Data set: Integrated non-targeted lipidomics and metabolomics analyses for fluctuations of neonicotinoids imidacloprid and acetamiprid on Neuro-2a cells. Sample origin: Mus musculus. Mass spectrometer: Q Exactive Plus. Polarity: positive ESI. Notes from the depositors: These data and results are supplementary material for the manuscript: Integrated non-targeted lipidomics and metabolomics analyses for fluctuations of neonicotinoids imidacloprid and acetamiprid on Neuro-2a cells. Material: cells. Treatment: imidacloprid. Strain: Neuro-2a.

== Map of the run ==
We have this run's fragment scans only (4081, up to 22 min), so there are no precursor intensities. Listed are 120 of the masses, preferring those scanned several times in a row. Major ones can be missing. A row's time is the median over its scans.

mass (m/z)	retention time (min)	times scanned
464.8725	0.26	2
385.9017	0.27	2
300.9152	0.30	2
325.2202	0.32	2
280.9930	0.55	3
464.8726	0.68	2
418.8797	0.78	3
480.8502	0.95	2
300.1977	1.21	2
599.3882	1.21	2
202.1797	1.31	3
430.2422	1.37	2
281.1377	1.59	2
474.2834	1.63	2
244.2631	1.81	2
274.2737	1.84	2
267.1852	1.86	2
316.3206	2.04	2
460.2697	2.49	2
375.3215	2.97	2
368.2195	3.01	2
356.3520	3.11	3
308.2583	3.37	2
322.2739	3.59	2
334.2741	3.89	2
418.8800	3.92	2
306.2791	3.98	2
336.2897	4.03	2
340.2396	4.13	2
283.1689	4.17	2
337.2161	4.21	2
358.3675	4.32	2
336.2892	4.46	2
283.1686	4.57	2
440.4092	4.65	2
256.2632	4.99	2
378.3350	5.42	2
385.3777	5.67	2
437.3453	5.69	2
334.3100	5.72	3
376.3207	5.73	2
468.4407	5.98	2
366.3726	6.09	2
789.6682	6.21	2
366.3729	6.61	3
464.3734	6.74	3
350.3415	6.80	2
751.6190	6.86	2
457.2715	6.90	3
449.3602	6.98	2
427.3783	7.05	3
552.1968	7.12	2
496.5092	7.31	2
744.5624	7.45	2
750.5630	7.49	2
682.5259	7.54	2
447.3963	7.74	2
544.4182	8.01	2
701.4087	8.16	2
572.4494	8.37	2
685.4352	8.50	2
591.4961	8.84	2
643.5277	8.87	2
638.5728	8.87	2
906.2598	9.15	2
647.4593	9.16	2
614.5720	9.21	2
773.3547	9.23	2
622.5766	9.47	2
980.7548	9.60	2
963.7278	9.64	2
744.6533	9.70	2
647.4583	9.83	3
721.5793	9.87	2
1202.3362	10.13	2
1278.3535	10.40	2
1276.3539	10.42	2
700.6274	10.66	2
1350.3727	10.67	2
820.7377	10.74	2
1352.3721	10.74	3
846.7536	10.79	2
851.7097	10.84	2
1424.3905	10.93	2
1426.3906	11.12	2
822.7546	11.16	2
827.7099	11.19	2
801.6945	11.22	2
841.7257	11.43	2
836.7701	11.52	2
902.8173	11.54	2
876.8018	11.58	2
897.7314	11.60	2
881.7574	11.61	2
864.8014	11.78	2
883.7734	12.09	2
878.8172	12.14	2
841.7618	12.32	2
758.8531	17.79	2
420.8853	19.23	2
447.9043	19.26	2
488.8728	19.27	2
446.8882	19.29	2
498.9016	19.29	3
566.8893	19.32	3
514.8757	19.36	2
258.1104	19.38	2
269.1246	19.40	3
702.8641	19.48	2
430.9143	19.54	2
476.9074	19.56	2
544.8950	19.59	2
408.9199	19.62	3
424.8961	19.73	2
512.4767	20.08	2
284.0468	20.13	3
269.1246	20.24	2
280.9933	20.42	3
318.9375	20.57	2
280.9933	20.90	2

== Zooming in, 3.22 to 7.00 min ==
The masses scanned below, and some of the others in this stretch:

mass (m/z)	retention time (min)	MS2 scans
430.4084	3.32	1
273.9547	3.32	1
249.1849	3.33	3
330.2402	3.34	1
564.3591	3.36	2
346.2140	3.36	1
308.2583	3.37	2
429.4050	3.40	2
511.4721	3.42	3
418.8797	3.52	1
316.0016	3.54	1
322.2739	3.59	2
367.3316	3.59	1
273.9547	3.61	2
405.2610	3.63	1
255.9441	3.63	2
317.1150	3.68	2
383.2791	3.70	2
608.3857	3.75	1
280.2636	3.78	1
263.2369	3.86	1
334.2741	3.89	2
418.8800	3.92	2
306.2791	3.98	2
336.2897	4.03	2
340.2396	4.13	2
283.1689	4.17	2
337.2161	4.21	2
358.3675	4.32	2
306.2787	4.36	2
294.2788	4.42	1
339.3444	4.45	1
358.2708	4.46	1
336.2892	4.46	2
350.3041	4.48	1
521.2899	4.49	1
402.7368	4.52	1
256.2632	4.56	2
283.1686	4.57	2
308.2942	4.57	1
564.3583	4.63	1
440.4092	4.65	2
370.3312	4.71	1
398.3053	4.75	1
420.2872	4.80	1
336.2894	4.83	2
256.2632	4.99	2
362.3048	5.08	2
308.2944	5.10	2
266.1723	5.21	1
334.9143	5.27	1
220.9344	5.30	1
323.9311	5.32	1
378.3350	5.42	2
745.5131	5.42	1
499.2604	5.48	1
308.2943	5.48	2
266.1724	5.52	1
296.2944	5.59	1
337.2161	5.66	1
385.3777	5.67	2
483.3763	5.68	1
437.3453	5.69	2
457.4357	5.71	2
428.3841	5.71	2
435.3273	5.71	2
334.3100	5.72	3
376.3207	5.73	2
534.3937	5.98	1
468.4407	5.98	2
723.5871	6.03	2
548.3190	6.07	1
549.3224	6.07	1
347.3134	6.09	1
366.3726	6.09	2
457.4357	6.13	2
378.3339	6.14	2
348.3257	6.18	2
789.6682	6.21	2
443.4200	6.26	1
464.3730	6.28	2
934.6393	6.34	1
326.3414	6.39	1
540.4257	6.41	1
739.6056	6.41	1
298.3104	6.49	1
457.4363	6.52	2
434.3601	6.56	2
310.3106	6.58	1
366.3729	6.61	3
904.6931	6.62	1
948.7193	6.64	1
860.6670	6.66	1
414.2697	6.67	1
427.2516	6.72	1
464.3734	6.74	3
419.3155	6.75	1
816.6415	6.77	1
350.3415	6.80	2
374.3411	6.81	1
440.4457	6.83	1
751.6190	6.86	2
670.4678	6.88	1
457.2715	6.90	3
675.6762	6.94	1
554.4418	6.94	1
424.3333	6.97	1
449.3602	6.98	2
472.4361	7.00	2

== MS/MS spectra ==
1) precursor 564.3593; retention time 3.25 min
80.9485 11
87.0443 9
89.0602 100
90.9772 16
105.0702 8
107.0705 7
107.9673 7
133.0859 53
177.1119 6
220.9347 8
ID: Likely dodecaethylene glycol, OCCOCCOCCOCCOCCOCCOCCOCCOCCOCCOCCOCCO or a close isomer (C24H50O13, [M+NH4]+). (p = 0.81).
Ranked candidates for C24H50O13 [M+NH4]+: dodecaethylene glycol, OCCOCCOCCOCCOCCOCCOCCOCCOCCOCCOCCOCCO: 0.39; something else: 0.61
Annotated peaks: 87.0443: C4H7O2+; 89.0602: C4H9O2+; 105.0702: C8H9+; 107.0705: C4H11O3+; 133.0859: C6H13O3+; 177.1119: C8H17O4+

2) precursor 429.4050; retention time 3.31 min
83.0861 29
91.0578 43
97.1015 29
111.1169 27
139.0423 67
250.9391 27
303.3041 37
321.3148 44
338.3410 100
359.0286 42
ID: Tentative composition C25H53N2O3+. This scan alone may not settle the call. (p = 0.74).
Annotated peaks: 83.0861: C6H11+; 97.1015: C7H13+; 111.1169: C8H15+; 303.3041: C22H39+; 321.3148: C22H41O+

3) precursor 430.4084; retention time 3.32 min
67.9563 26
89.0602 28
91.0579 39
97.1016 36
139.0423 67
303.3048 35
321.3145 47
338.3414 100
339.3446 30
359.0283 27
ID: Small ions: 97.1016 C7H13+, 89.0602 C4H9O2+.

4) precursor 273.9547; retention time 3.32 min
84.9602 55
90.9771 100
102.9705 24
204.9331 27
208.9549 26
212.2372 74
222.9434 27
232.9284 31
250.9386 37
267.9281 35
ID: Likely inorganic or metal-containing ion. (p = 0.80)

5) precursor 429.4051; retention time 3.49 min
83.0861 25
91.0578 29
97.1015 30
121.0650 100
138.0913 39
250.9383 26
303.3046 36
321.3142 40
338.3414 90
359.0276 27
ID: Tentative composition C25H53N2O3+. This scan alone may not settle the call. (p = 0.70).
Annotated peaks: 83.0861: C6H11+; 97.1015: C7H13+; 121.0650: C8H9O+; 138.0913: C8H12NO+; 303.3046: C22H39+; 338.3414: C22H44NO+ (loss of C3H9NO2)

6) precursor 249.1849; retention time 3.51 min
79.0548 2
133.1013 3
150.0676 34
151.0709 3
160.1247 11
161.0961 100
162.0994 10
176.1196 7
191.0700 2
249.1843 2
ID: Likely formula C16H24O2 ([M+H]+, ion C16H25O2+). (p = 0.86).
Annotated peaks: 150.0676: C9H10O2+•; 160.1247: C12H16+•; 161.0961: C11H13O+ (loss of C5H12O); 249.1843: C16H25O2+ precursor

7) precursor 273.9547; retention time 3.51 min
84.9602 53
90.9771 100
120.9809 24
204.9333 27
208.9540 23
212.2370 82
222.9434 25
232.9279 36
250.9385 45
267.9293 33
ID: Likely inorganic or metal-containing ion. (p = 0.80)

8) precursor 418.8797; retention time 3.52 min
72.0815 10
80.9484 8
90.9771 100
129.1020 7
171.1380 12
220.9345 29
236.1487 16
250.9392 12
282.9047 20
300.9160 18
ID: Likely inorganic or metal-containing ion. (p = 0.80)

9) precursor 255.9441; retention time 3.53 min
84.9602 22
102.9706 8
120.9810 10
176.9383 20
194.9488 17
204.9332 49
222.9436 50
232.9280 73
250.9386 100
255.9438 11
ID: Likely inorganic or metal-containing ion. (p = 0.80)

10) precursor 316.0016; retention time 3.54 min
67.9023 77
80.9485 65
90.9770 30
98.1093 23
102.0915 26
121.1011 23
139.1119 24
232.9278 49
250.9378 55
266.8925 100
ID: Small ions: 102.0915 C5H12NO+.

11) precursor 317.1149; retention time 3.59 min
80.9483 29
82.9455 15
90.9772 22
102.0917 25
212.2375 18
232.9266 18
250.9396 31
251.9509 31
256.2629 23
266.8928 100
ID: Small ions: 102.0917 C5H12NO+.

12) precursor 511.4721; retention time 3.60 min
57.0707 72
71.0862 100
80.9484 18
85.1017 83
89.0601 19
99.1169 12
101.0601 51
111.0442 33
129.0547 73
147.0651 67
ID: The ion is C32H63O4+. (p = 0.95). Likely class: Fatty Acyls. This scan alone may not settle the call.
Annotated peaks: 57.0707: C4H9+; 71.0862: C5H11+; 85.1017: C6H13+; 99.1169: C7H15+; 101.0601: C5H9O2+; 111.0442: C6H7O2+; 129.0547: C6H9O3+; 147.0651: C6H11O4+

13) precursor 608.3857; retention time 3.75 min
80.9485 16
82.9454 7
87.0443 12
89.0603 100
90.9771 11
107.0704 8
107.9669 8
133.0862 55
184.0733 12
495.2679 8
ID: Likely HO-PEG13-OH, OCCOCCOCCOCCOCCOCCOCCOCCOCCOCCOCCOCCOCCO or a close isomer (C26H54O14, [M+NH4]+). (p = 0.84). Likely class: Organooxygen compounds.
Ranked candidates for C26H54O14 [M+NH4]+: HO-PEG13-OH, OCCOCCOCCOCCOCCOCCOCCOCCOCCOCCOCCOCCOCCO: 0.40; something else: 0.60
Annotated peaks: 87.0443: C4H7O2+; 89.0603: C4H9O2+; 107.0704: C4H11O3+; 133.0862: C6H13O3+

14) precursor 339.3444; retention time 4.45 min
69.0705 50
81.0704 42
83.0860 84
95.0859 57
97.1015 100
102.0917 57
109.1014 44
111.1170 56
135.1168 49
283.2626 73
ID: Tentatively the lipid FA 22:1 amide (C22H43NO, [M+H]+). The selected precursor is its M+1 isotope peak. (p = 0.90)

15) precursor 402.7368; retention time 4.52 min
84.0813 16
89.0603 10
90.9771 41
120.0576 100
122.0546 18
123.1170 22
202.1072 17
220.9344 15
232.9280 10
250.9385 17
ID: Small ions: 89.0603 C4H9O2+, 84.0813 C5H10N+.

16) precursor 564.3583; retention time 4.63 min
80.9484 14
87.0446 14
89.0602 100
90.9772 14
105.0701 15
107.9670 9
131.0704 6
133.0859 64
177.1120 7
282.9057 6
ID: Likely dodecaethylene glycol, OCCOCCOCCOCCOCCOCCOCCOCCOCCOCCOCCOCCO or a close isomer (C24H50O13, [M+NH4]+). (p = 0.82). Likely class: Organooxygen compounds.
Ranked candidates for C24H50O13 [M+NH4]+: dodecaethylene glycol, OCCOCCOCCOCCOCCOCCOCCOCCOCCOCCOCCOCCO: 0.40; something else: 0.60
Annotated peaks: 87.0446: C4H7O2+; 89.0602: C4H9O2+; 105.0701: C8H9+; 131.0704: C6H11O3+; 133.0859: C6H13O3+; 177.1120: C8H17O4+

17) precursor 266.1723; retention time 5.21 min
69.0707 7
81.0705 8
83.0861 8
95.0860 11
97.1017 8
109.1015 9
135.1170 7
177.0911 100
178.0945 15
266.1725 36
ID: Tentative composition C13H25NNaO3+. Another ion of the same compound would help confirm this. Some main peaks are unassigned, so the spectrum may be mixed.

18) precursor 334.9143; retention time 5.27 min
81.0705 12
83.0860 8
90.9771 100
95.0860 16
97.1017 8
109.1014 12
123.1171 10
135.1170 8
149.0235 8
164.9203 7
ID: Small ions: 109.1014 C8H13+, 97.1017 C7H13+, 95.0860 C7H11+, 83.0860 C6H11+, 81.0705 C6H9+.

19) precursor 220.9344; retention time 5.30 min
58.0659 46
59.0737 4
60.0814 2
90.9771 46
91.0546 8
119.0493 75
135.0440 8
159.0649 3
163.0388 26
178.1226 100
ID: Not annotated.

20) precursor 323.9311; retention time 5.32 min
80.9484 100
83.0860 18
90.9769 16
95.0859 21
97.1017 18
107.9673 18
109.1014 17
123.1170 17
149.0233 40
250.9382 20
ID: Small ions: 109.1014 C8H13+, 97.1017 C7H13+, 95.0859 C7H11+, 83.0860 C6H11+.

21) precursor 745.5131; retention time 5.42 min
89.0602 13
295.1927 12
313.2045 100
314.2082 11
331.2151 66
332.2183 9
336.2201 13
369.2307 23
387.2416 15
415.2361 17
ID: Small ions: 89.0602 C4H9O2+.

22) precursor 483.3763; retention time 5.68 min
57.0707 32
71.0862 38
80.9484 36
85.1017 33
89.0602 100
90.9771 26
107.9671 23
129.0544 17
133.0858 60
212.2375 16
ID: Small ions: 89.0602 C4H9O2+, 85.1017 C6H13+, 71.0862 C5H11+, 57.0707 C4H9+.

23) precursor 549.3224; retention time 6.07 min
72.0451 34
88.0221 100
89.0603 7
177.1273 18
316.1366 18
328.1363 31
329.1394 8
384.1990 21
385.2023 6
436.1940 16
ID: Small ions: 89.0603 C4H9O2+, 72.0451 C3H6NO+.

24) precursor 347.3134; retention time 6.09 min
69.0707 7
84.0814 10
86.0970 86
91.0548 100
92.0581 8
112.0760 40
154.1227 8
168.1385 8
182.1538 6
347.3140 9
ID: Small ions: 112.0760 C6H10NO+, 91.0548 C7H7+, 86.0970 C5H12N+, 84.0814 C5H10N+, 69.0707 C5H9+.

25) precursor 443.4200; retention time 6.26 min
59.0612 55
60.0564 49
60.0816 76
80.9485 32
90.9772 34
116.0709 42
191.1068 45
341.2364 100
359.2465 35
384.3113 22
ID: Small ions: 116.0709 C5H10NO2+, 60.0816 C3H10N+, 59.0612 C2H7N2+.

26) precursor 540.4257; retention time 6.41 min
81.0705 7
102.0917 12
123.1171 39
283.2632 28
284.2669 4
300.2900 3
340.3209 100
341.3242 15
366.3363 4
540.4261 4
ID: The ion is C31H58NO6+. (p = 0.96). Likely class: Fatty Acyls.
Annotated peaks: 81.0705: C6H9+; 102.0917: C5H12NO+; 283.2632: C18H35O2+; 340.3209: C21H42NO2+; 366.3363: C23H44NO2+; 540.4261: C31H58NO6+ precursor

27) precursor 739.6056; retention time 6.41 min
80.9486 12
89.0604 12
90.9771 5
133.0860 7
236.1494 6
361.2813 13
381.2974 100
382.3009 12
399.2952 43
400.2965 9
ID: The ion is C42H84NaO8+. (p = 0.92). Likely class: Glycerolipids.
Annotated peaks: 381.2974: C21H42NaO4+

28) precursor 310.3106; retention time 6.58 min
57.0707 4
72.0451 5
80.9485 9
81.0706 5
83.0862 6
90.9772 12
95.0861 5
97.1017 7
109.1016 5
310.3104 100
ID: Tentative composition C20H40NO+. (p = 0.79).
Annotated peaks: 57.0707: C4H9+; 72.0451: C3H6NO+; 81.0706: C6H9+; 83.0862: C6H11+; 95.0861: C7H11+; 97.1017: C7H13+; 109.1016: C8H13+; 310.3104: C20H40NO+ precursor

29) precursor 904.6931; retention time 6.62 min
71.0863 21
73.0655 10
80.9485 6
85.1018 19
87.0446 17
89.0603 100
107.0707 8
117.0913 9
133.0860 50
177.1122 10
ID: Likely formula C46H94O15 ([M+NH4]+, ion C46H98NO15+). (p = 0.94). Likely class: Organooxygen compounds.
Ranked candidates for C46H94O15 [M+NH4]+: CCCCCCCCCCCCCCCCCCOCCOCCOCCOCCOCCOCCOCCOCCOCCOCCOCCOCCOCCOCCO: 0.49; something else: 0.51
Annotated peaks: 71.0863: C5H11+; 73.0655: C4H9O+; 85.1018: C6H13+; 87.0446: C4H7O2+; 89.0603: C4H9O2+; 107.0707: C4H11O3+; 117.0913: C6H13O2+; 133.0860: C6H13O3+; 177.1122: C8H17O4+

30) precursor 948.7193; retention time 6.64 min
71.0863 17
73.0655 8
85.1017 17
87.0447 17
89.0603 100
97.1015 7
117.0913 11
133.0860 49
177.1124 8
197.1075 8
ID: Likely formula C48H98O16 ([M+NH4]+, ion C48H102NO16+). (p = 0.87).
Ranked candidates for C48H98O16 [M+NH4]+: CCCCCCCCCCCCCCCCCCOCCOCCOCCOCCOCCOCCOCCOCCOCCOCCOCCOCCOCCOCCOCCO: 0.48; something else: 0.52
Annotated peaks: 71.0863: C5H11+; 73.0655: C4H9O+; 85.1017: C6H13+; 87.0447: C4H7O2+; 89.0603: C4H9O2+; 97.1015: C7H13+; 117.0913: C6H13O2+; 133.0860: C6H13O3+; 177.1124: C8H17O4+

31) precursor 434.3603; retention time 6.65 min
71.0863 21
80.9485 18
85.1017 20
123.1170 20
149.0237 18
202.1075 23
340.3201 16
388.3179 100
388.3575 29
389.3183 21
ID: The ion is C25H49NNaO3+. Another ion of the same compound would help confirm this. (p = 0.91).
Annotated peaks: 71.0863: C5H11+; 85.1017: C6H13+; 388.3179: C23H43NNaO2+ (loss of C2H6O); 388.3575: C24H47NNaO+ (loss of CH2O2)

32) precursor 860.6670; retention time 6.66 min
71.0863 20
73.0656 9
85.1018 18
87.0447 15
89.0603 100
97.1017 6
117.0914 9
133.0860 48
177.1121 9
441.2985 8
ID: Likely formula C44H90O14 ([M+NH4]+, ion C44H94NO14+). (p = 0.86).
Ranked candidates for C44H90O14 [M+NH4]+: CCCCCCCCCCCCCCCCCCOCCOCCOCCOCCOCCOCCOCCOCCOCCOCCOCCOCCOCCO: 0.51; something else: 0.49
Annotated peaks: 71.0863: C5H11+; 73.0656: C4H9O+; 85.1018: C6H13+; 87.0447: C4H7O2+; 89.0603: C4H9O2+; 97.1017: C7H13+; 117.0914: C6H13O2+; 133.0860: C6H13O3+; 177.1121: C8H17O4+

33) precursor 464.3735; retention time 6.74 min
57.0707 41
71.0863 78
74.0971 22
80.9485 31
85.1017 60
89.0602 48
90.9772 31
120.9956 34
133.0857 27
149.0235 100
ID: Tentative composition C28H50NO4+. (p = 0.56).
Annotated peaks: 57.0707: C4H9+; 71.0863: C5H11+; 85.1017: C6H13+; 149.0235: C8H5O3+

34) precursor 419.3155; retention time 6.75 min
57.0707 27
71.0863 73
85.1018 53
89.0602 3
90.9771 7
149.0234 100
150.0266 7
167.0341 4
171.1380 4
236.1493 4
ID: Level 4: C26H43O4+.
Annotated peaks: 57.0707: C4H9+; 71.0863: C5H11+; 85.1018: C6H13+; 149.0234: C8H5O3+; 167.0341: C8H7O4+; 171.1380: C10H19O2+

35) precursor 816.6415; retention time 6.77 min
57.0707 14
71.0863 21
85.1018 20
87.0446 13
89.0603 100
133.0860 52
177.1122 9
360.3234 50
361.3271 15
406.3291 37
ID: Likely formula C42H86O13 ([M+NH4]+, ion C42H90NO13+). (p = 0.93). Likely class: Organooxygen compounds.
Ranked candidates for C42H86O13 [M+NH4]+: CCCCCCCCCCCCCCCCCCOCCOCCOCCOCCOCCOCCOCCOCCOCCOCCOCCOCCO: 0.49; something else: 0.51
Annotated peaks: 57.0707: C4H9+; 71.0863: C5H11+; 85.1018: C6H13+; 87.0446: C4H7O2+; 89.0603: C4H9O2+; 133.0860: C6H13O3+; 177.1122: C8H17O4+

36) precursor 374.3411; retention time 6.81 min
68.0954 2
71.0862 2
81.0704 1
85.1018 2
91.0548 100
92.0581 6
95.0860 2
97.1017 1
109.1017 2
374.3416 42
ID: The ion is C25H44NO+. (p = 1.00). Likely class: Fatty Acyls.
Annotated peaks: 91.0548: C7H7+; 374.3416: C25H44NO+ precursor

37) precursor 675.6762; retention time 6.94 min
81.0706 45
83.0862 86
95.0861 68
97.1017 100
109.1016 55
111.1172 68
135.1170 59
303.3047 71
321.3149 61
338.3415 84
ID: The ion is C44H87N2O2+. (p = 0.99). Likely class: Fatty Acyls.
Annotated peaks: 81.0706: C6H9+; 83.0862: C6H11+; 95.0861: C7H11+; 97.1017: C7H13+; 109.1016: C8H13+; 111.1172: C8H15+; 135.1170: C10H15+; 303.3047: C22H39+; 321.3149: C22H41O+; 338.3415: C22H44NO+

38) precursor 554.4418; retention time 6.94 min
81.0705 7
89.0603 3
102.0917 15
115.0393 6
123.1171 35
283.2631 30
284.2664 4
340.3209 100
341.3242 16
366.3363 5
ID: The ion is C32H60NO6+. (p = 0.96). Likely class: Fatty Acyls.
Annotated peaks: 81.0705: C6H9+; 102.0917: C5H12NO+; 115.0393: C5H7O3+; 283.2631: C18H35O2+; 340.3209: C21H42NO2+; 366.3363: C23H44NO2+

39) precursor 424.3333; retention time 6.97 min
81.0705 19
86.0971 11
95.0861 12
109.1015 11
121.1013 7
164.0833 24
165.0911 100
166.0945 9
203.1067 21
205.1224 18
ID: Small ions: 121.1013 C9H13+, 109.1015 C8H13+, 95.0861 C7H11+, 86.0971 C5H12N+, 81.0705 C6H9+. Candidate ion formulas, none certain: C25H47NO2P+, score 0.12.

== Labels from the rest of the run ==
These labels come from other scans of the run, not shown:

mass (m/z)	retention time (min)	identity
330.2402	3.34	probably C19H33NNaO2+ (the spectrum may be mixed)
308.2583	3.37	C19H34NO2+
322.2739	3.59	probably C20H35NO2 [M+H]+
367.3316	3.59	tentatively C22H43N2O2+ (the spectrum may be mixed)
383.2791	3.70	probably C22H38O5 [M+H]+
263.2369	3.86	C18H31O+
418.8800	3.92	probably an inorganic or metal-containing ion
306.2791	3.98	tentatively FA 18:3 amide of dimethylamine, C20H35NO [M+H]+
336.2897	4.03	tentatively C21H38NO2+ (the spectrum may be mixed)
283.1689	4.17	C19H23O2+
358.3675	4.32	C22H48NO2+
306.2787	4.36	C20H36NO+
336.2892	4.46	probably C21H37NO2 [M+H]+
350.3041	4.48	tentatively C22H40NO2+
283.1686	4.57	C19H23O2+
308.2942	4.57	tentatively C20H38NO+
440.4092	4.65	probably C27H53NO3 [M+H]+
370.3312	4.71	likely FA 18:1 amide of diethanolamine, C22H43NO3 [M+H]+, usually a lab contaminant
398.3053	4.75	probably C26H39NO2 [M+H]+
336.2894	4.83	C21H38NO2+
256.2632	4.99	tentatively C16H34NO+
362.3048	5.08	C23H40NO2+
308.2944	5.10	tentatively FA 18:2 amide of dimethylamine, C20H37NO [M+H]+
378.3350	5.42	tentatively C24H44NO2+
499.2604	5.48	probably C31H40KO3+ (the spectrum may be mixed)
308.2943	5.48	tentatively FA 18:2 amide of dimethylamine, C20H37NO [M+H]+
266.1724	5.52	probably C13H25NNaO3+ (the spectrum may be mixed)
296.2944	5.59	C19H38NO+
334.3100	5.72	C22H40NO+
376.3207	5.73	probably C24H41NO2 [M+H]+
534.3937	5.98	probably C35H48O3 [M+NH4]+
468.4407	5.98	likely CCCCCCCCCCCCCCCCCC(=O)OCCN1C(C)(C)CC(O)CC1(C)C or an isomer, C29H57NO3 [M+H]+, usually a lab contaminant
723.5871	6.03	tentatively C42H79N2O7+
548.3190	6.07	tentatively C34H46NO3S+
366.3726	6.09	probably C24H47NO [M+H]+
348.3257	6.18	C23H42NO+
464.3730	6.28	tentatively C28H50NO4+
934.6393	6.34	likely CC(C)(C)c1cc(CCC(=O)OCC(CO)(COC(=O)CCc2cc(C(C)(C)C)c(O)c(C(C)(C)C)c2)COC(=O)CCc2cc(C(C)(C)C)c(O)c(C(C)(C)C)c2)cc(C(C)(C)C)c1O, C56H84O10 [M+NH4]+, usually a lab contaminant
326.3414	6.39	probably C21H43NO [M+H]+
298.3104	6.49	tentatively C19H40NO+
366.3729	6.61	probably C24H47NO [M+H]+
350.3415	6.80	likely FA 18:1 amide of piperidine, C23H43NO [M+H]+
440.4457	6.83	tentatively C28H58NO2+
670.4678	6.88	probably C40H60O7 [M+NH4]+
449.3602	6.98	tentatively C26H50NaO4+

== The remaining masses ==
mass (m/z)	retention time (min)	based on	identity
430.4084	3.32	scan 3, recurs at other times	not assigned (perhaps background, or a peak's tail)
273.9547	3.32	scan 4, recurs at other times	probably an inorganic or metal-containing ion (perhaps background, or a peak's tail)
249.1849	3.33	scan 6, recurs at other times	probably C16H24O2 [M+H]+ (perhaps background, or a peak's tail)
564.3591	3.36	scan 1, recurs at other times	likely dodecaethylene glycol or an isomer, C24H50O13 [M+NH4]+, usually a lab contaminant (perhaps background, or a peak's tail)
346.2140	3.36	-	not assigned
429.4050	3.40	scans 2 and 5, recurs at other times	tentatively C25H53N2O3+ (perhaps background, or a peak's tail)
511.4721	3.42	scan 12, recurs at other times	probably C32H63O4+ (perhaps background, or a peak's tail)
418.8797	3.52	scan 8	probably an inorganic or metal-containing ion
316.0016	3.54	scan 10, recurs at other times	not assigned (perhaps background, or a peak's tail)
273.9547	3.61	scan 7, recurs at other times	probably an inorganic or metal-containing ion (perhaps background, or a peak's tail)
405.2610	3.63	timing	probably [M+Na]+ of the molecule that gives 383.2791 (C22H38O5)
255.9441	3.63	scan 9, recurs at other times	probably an inorganic or metal-containing ion (perhaps background, or a peak's tail)
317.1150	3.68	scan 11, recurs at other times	not assigned (perhaps background, or a peak's tail)
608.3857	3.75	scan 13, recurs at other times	likely HO-PEG13-OH or an isomer, C26H54O14 [M+NH4]+, usually a lab contaminant (perhaps background, or a peak's tail)
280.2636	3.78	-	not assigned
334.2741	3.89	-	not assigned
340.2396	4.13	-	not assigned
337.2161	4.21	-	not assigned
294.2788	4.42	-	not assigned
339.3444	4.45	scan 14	perhaps an isotope peak of C22H44NO+
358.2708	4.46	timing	probably [M+Na]+ of the molecule that gives 336.2892 (C21H37NO2)
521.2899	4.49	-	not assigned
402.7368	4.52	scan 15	not assigned
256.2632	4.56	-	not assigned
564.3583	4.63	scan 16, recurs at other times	likely dodecaethylene glycol or an isomer, C24H50O13 [M+NH4]+, usually a lab contaminant (perhaps background, or a peak's tail)
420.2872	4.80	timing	probably [M+Na]+ of the molecule that gives 398.3053 (C26H39NO2)
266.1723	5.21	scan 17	tentatively C13H25NNaO3+ (the spectrum may be mixed)
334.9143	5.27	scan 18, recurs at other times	not assigned (perhaps background, or a peak's tail)
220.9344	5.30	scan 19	not assigned
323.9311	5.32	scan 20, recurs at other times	not assigned (perhaps background, or a peak's tail)
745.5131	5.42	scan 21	not assigned
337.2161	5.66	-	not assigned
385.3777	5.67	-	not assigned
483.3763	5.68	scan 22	not assigned
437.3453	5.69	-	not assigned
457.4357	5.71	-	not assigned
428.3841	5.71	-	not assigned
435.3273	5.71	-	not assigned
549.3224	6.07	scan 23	not assigned
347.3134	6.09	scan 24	not assigned
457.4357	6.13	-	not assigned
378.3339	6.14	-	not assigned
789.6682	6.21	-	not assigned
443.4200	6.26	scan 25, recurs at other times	not assigned (perhaps background, or a peak's tail)
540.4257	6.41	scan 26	C31H58NO6+
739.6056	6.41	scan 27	C42H84NaO8+
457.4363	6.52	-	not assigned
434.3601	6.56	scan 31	probably C25H49NNaO3+
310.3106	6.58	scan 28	tentatively C20H40NO+
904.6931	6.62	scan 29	probably C46H94O15 [M+NH4]+
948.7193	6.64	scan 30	probably C48H98O16 [M+NH4]+
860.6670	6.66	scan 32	probably C44H90O14 [M+NH4]+
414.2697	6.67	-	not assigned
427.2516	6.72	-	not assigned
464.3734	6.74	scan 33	tentatively C28H50NO4+
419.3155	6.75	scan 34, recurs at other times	C26H43O4+ (perhaps background, or a peak's tail)
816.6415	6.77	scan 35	probably C42H86O13 [M+NH4]+
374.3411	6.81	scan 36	C25H44NO+
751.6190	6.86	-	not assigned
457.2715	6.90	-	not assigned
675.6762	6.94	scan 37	C44H87N2O2+
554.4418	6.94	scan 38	C32H60NO6+
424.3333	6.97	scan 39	not assigned
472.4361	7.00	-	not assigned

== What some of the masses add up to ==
- At 3.70 min, 2 masses probably come from one molecule, C22H38O5: 383.2791 [M+H]+ and 405.2610 [M+Na]+.
- At 4.46 min, 2 masses probably come from one molecule, C21H37NO2: 336.2892 [M+H]+ and 358.2708 [M+Na]+.
- At 4.75 min, 2 masses probably come from one molecule, C26H39NO2: 398.3053 [M+H]+ and 420.2872 [M+Na]+.